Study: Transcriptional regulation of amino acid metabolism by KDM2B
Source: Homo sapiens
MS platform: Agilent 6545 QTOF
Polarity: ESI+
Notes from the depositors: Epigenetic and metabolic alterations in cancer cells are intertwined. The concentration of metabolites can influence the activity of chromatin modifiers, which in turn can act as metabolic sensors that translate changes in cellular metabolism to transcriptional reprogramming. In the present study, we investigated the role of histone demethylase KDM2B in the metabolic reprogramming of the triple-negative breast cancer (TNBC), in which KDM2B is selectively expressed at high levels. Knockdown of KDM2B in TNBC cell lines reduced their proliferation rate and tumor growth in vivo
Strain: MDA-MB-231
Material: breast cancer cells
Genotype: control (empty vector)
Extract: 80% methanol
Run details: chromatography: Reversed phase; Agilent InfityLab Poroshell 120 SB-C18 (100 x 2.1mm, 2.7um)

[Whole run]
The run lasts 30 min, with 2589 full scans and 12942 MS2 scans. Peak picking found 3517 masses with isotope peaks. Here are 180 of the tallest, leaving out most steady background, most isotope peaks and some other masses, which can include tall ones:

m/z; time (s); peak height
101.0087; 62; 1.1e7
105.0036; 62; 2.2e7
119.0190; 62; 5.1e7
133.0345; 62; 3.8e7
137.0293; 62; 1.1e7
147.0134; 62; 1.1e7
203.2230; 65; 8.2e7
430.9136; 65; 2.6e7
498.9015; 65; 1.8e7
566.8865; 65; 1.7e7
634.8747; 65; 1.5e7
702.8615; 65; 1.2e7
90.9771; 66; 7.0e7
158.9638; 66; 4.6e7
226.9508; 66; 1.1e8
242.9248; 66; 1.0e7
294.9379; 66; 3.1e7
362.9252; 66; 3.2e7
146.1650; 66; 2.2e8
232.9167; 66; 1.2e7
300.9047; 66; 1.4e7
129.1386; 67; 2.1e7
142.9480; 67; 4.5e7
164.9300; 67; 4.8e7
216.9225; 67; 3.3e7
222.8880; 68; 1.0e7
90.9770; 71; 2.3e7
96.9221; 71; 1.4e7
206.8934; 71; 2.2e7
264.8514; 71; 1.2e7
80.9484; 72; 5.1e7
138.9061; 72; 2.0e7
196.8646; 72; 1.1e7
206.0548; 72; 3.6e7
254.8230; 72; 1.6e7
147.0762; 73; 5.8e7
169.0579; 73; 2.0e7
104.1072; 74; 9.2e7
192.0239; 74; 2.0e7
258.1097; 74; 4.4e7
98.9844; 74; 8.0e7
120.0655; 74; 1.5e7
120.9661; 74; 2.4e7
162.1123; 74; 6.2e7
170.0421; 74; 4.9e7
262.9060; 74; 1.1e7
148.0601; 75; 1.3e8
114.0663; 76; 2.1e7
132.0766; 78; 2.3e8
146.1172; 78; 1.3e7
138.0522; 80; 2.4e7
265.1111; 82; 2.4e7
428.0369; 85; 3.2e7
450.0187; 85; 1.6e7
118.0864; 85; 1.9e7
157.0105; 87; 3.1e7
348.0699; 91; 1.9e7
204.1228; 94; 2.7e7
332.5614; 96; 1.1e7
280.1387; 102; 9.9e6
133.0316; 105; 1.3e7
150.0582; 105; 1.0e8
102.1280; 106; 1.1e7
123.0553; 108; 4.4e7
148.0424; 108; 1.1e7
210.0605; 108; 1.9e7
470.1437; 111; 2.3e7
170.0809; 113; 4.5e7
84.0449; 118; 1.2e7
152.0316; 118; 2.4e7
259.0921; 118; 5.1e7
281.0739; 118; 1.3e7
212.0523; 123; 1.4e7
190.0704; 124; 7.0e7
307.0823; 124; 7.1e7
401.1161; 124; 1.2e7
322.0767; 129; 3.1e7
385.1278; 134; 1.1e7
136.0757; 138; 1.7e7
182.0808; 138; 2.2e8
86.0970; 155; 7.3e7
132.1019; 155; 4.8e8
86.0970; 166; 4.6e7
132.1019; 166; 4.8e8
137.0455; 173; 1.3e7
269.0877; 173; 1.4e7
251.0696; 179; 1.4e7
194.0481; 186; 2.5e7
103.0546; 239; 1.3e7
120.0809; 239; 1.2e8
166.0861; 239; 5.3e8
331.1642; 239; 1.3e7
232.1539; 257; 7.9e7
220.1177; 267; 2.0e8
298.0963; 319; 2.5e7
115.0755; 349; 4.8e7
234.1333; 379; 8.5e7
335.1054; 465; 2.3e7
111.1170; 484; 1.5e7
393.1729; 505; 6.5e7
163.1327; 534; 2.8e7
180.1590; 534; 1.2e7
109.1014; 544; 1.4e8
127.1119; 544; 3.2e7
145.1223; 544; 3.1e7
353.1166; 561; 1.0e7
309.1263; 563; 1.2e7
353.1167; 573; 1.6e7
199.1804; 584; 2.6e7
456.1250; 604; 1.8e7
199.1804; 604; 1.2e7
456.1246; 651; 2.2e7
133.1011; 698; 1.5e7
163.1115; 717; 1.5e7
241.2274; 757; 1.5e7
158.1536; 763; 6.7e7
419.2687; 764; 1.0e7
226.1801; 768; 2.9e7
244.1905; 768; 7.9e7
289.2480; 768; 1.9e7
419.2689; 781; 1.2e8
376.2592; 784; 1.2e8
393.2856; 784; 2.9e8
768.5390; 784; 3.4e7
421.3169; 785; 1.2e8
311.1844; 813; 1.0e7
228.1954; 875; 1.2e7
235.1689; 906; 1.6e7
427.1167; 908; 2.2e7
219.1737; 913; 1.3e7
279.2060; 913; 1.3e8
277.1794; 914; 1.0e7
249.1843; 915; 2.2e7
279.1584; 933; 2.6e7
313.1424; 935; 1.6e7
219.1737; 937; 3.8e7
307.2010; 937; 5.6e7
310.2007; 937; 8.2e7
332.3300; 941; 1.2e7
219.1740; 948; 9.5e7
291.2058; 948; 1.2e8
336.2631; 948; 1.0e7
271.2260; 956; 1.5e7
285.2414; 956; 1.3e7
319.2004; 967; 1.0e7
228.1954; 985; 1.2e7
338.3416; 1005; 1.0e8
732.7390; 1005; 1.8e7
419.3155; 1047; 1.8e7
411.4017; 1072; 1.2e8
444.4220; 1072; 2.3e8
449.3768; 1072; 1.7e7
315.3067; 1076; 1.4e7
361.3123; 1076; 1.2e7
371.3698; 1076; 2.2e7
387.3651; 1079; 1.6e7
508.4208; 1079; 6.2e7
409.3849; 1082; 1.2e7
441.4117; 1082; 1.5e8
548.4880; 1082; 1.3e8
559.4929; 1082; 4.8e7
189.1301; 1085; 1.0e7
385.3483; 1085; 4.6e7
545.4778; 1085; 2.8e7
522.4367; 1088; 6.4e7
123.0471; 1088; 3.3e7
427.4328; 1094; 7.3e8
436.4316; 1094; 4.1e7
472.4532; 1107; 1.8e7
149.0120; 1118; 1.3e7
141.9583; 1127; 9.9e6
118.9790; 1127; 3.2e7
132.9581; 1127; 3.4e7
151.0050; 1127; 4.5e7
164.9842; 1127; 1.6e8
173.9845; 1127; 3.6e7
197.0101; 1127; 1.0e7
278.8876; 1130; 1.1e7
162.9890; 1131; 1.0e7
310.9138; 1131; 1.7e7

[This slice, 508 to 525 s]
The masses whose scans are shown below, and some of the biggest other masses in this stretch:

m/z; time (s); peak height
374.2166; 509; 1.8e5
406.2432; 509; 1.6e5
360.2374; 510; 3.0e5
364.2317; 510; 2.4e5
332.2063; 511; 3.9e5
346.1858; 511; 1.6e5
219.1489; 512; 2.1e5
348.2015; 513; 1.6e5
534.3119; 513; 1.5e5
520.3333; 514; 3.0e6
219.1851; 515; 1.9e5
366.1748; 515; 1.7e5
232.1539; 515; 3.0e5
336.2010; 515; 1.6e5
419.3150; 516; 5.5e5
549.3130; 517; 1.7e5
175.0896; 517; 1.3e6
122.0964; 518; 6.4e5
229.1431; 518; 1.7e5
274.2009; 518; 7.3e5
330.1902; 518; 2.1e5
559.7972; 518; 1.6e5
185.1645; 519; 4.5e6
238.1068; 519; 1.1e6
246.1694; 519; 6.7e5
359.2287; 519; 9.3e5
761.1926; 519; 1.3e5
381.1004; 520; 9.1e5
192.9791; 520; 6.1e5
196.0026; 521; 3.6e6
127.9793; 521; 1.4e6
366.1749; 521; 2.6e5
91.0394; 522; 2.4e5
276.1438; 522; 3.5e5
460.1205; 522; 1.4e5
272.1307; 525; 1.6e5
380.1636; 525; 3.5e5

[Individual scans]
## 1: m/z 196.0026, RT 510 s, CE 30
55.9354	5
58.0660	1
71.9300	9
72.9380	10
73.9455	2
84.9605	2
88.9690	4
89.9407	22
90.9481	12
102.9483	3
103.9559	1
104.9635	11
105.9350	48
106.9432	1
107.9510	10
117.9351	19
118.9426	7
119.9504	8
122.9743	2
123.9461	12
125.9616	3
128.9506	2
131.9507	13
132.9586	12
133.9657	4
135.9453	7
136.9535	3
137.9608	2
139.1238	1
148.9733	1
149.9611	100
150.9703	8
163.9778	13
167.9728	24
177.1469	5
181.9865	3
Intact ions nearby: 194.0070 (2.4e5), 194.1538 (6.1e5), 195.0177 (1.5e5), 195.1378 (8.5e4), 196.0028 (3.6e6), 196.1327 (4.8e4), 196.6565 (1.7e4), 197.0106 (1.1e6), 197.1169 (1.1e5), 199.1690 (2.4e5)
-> Reads as inorganic or metal-containing ion. (p = 0.80)

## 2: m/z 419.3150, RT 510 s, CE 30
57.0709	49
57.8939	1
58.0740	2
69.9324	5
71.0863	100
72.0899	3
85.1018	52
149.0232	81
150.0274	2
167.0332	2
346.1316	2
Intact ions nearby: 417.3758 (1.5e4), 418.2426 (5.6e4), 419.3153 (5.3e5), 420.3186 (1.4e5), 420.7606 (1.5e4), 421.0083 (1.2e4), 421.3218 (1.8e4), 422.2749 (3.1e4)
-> Fragments with one fitting formula: 85.1018 C6H13+, 71.0863 C5H11+. Formula: undetermined. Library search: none.

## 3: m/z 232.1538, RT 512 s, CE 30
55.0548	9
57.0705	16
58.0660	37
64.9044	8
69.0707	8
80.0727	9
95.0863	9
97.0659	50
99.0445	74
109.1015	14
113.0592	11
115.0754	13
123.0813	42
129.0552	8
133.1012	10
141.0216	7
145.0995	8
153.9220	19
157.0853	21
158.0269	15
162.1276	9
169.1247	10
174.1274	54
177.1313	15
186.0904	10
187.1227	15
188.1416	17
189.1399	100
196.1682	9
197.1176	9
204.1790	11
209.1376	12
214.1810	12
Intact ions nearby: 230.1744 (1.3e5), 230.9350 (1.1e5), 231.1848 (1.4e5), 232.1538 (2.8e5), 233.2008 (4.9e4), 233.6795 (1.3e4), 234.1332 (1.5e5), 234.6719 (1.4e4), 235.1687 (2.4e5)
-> Composition C11H22NO4+; not identified further. This scan alone may not settle the call.

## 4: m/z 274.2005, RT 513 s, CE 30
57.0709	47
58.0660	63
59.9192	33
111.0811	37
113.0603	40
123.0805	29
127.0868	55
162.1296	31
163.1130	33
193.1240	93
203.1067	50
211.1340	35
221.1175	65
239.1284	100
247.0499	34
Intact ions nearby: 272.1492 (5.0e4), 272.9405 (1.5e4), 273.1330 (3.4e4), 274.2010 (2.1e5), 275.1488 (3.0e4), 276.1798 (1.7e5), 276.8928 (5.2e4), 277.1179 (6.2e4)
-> Ion formula probably C14H28NO4+. (p = 0.63).
Peak formulas, by exact mass: 211.1340 C12H19O3+; 193.1240 C12H17O2+; 163.1130 C11H15O+; 123.0805 C8H11O+; 113.0603 C6H9O2+ loss of C8H19NO2; 111.0811 C7H11O+ loss of C7H17NO3; 58.0660 C3H8N+; 57.0709 C4H9+

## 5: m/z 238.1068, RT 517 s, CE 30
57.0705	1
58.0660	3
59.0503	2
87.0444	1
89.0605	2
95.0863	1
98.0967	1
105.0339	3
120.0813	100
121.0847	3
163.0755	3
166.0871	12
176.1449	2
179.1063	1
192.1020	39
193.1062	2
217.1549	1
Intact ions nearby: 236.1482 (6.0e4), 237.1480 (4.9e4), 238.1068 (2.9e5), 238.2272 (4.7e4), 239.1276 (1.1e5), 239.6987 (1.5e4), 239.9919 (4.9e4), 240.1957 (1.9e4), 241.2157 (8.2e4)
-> Ion C12H16NO4+, likely [M+H]+ of C12H15NO4; structure open. (p = 0.96). Class: Carboxylic acids and derivatives.
Peak formulas, by exact mass: 192.1020 C11H14NO2+ loss of CH2O2; 166.0871 C9H12NO2+ loss of C3H4O2; 120.0813 C8H10N+ loss of C4H6O4

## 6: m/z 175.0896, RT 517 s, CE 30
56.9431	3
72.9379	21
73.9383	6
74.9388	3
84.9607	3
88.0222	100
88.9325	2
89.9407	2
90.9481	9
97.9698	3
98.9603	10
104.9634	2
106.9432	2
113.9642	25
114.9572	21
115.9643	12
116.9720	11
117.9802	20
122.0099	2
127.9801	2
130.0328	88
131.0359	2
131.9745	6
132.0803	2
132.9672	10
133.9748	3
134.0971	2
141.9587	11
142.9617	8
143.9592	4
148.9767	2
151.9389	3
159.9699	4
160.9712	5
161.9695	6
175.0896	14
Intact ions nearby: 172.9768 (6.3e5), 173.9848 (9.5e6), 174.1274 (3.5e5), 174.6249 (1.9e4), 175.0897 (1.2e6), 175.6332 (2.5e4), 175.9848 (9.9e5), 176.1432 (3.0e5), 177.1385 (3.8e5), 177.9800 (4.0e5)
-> Tentatively N,N-dimethylmorpholine-4-carbothioamide, CN(C)C(=S)N1CCOCC1 (C7H14N2OS, [M+H]+). (p = 0.54).
Peak formulas, by exact mass: 175.0896 precursor; 130.0328 C5H8NOS+ loss of C2H7N; 88.0222 C3H6NS+ loss of C4H9NO
Candidates for C7H14N2OS [M+H]+, with the chance of each: N,N-dimethylmorpholine-4-carbothioamide, CN(C)C(=S)N1CCOCC1 (0.54); not listed (0.46)

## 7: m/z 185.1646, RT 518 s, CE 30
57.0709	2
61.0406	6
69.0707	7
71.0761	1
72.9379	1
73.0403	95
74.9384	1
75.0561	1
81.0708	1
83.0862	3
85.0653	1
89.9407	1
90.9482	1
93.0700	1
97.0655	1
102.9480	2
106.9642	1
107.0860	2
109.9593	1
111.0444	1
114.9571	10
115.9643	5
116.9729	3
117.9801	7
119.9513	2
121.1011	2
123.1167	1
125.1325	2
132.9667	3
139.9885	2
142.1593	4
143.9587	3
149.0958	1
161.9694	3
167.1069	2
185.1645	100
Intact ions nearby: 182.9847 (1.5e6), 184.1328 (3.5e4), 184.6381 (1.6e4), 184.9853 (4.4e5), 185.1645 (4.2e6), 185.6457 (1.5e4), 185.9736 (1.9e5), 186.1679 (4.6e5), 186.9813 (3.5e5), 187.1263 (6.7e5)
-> Ion formula probably C10H21N2O+. (p = 0.59).
Peak formulas, by exact mass: 185.1645 precursor; 142.1593 C9H20N+ loss of HNCO; 73.0403 C2H5N2O+ loss of C8H16; 69.0707 C5H9+ loss of C5H12N2O

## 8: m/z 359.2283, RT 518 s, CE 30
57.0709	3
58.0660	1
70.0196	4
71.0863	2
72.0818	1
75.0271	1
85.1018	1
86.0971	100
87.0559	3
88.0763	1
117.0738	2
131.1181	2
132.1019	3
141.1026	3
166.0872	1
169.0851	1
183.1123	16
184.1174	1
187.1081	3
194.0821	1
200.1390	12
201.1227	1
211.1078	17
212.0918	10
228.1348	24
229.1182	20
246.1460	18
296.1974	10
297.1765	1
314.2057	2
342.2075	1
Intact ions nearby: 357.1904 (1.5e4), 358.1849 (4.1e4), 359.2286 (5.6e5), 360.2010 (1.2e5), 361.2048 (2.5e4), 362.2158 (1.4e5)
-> Tentatively Leu-Asn-Ile, CCC(C)C(NC(=O)C(CC(N)=O)NC(=O)C(N)CC(C)C)C(=O)O or a related isomer (C16H30N4O5, [M+H]+). (p = 0.52).
Peak formulas, by exact mass: 296.1974 C15H26N3O3+ loss of CH5NO2; 246.1460 C10H20N3O4+ loss of C6H11NO; 229.1182 C10H17N2O4+ loss of C6H14N2O; 228.1348 C10H18N3O3+ loss of C6H13NO2; 212.0918 C10H14NO4+ loss of C6H17N3O; 211.1078 C10H15N2O3+ loss of C6H16N2O2; 86.0971 C5H12N+
Candidates for C16H30N4O5 [M+H]+, with the chance of each: Leu-Asn-Ile, CCC(C)C(NC(=O)C(CC(N)=O)NC(=O)C(N)CC(C)C)C(=O)O (0.17); Ile-Asn-Ile, CCC(C)C(N)C(=O)NC(CC(N)=O)C(=O)NC(C(=O)O)C(C)CC (0.12); Ile-Asn-Leu, CCC(C)C(N)C(=O)NC(CC(N)=O)C(=O)NC(CC(C)C)C(=O)O (0.07); Leu-Asn-Leu, CC(C)CC(N)C(=O)NC(CC(N)=O)C(=O)NC(CC(C)C)C(=O)O (0.06); not listed (0.58)

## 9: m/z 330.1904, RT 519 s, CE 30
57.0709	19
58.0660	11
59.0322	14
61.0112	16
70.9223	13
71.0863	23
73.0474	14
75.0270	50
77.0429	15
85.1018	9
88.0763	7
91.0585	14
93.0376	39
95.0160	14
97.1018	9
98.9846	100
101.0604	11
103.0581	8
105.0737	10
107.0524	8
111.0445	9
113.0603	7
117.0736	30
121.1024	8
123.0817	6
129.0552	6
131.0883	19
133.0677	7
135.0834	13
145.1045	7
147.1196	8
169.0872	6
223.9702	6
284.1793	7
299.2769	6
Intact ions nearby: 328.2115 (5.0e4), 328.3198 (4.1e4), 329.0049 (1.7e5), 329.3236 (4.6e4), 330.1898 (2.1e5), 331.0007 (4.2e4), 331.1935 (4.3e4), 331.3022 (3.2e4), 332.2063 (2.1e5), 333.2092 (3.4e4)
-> Fragments with one fitting formula: 169.0872 C9H13O3+, 129.0552 C6H9O3+, 113.0603 C6H9O2+, 111.0445 C6H7O2+, 101.0604 C5H9O2+, 97.1018 C7H13+, 88.0763 C4H10NO+, 85.1018 C6H13+, 71.0863 C5H11+. Formula: undetermined. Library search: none.

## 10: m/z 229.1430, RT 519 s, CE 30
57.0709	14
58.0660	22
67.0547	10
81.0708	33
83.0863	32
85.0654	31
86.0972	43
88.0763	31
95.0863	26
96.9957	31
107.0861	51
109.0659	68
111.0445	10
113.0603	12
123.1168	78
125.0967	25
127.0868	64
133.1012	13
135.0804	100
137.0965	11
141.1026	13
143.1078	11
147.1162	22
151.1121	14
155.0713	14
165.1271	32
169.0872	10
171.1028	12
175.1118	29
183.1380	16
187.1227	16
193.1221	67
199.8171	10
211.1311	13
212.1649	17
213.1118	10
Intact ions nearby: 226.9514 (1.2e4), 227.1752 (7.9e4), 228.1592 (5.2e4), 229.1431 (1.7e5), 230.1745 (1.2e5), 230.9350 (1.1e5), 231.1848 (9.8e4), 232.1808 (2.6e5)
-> Neutral losses: 2 H2O to 193.1221, 3 H2O to 175.1118, CH2O2 + H2O to 165.1271, C6H10O4 to 83.0863. Fragments with one fitting formula: 171.1028 C9H15O3+, 169.0872 C9H13O3+, 155.0713 C8H11O3+, 151.1121 C10H15O+, 137.0965 C9H13O+, 125.0967 C8H13O+, 113.0603 C6H9O2+, 111.0445 C6H7O2+, 107.0861 C8H11+, 95.0863 C7H11+, 86.0972 C5H12N+, 85.0654 C5H9O+, 83.0863 C6H11+, 67.0547 C5H7+. Commonly read as 86.0972 (leucine or isoleucine immonium), though other structures fit. Formula: undetermined. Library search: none.

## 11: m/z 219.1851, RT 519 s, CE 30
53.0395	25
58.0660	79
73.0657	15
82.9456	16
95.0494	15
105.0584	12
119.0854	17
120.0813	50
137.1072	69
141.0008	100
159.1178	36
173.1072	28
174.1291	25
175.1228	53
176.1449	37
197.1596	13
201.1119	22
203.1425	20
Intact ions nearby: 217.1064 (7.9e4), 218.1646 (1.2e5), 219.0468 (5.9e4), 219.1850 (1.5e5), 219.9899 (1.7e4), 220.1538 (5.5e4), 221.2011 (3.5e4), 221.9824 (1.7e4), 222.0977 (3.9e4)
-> Neutral losses: C2H7N to 174.1291. Fragments with one fitting formula: 159.1178 C12H15+, 120.0813 C8H10N+. Commonly read as 120.0813 (phenylalanine immonium), though other structures fit. Formula: undetermined. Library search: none.

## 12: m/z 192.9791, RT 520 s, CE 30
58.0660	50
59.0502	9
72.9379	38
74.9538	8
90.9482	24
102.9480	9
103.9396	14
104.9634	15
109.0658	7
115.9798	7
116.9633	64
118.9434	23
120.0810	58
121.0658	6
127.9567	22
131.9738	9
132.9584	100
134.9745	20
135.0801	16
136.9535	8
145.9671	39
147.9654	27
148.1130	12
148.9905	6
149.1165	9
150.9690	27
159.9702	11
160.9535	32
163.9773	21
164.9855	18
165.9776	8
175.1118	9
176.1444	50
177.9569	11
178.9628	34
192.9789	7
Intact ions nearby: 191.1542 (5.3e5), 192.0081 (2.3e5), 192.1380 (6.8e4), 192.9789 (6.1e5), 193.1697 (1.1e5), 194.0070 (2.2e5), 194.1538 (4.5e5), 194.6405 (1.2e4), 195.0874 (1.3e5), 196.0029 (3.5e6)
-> Reads as inorganic or metal-containing ion. (p = 0.80)

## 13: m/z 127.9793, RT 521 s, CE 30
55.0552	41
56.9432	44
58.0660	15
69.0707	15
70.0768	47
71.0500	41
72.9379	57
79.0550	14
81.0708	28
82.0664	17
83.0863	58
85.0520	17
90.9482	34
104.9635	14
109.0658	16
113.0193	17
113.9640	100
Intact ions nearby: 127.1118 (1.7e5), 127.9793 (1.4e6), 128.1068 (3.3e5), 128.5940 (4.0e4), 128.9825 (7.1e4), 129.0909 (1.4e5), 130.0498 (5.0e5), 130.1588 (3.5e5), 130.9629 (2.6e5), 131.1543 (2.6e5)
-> Reads as inorganic or metal-containing ion. This scan alone may not settle the call. (p = 0.78)

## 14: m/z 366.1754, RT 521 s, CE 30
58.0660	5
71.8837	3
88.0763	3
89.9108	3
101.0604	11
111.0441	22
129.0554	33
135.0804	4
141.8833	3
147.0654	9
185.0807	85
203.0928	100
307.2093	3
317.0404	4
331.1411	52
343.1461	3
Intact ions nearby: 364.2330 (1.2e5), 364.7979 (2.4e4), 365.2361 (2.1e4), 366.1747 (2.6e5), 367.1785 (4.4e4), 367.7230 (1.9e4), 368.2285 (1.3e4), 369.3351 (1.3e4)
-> Ion C15H28NO9+, likely [M+NH4]+ of C15H24O9; structure open. (p = 0.98).
Peak formulas, by exact mass: 331.1411 C15H23O8+ loss of H2O + NH3; 203.0928 C9H15O5+ loss of C6H13NO4; 185.0807 C9H13O4+ loss of C6H15NO5; 147.0654 C6H11O4+; 129.0554 C6H9O3+; 111.0441 C6H7O2+; 101.0604 C5H9O2+
Candidates for C15H24O9 [M+NH4]+, with the chance of each: O=C(O)CCCCC(=O)OCC(CO)OC(=O)CCCCC(=O)O (0.30); O=C(O)CCCCC(=O)OCC(O)COC(=O)CCCCC(=O)O (in silico) (0.10); not listed (0.60)

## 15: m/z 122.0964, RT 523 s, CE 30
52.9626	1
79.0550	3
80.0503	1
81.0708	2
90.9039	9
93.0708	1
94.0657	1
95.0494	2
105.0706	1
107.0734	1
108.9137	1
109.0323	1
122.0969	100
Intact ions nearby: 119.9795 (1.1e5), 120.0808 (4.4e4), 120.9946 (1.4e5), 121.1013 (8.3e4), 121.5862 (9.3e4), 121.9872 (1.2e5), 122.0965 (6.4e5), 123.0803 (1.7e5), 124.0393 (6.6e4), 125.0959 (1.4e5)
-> Composition C8H12N+; not identified further.

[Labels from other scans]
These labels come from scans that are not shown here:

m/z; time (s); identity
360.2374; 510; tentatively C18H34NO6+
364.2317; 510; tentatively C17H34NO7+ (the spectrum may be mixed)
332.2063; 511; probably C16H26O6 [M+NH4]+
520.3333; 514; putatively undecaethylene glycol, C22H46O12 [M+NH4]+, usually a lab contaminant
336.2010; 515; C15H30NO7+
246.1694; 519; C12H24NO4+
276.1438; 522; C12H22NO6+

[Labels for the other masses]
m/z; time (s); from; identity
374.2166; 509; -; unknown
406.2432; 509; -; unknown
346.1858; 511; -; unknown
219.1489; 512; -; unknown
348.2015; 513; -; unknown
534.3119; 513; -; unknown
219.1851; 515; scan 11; unknown
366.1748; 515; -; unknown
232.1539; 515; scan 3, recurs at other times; probably C11H22NO4+ (perhaps background, or a peak's tail)
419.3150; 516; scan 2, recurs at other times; unknown (perhaps background, or a peak's tail)
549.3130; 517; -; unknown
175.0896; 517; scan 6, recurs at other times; tentatively N,N-dimethylmorpholine-4-carbothioamide, C7H14N2OS [M+H]+ (perhaps background, or a peak's tail)
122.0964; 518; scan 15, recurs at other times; probably C8H12N+ (perhaps background, or a peak's tail)
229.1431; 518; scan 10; unknown
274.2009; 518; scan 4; tentatively C14H28NO4+
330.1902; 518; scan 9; unknown
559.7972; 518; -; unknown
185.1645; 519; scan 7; tentatively C10H21N2O+
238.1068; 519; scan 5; probably C12H15NO4 [M+H]+
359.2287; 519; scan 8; tentatively Leu-Asn-Ile or an isomer, C16H30N4O5 [M+H]+
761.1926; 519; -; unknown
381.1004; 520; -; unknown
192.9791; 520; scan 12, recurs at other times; probably an inorganic or metal-containing ion (perhaps background, or a peak's tail)
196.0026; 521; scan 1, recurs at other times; probably an inorganic or metal-containing ion (perhaps background, or a peak's tail)
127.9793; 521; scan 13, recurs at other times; probably an inorganic or metal-containing ion (perhaps background, or a peak's tail)
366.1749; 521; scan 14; probably C15H24O9 [M+NH4]+
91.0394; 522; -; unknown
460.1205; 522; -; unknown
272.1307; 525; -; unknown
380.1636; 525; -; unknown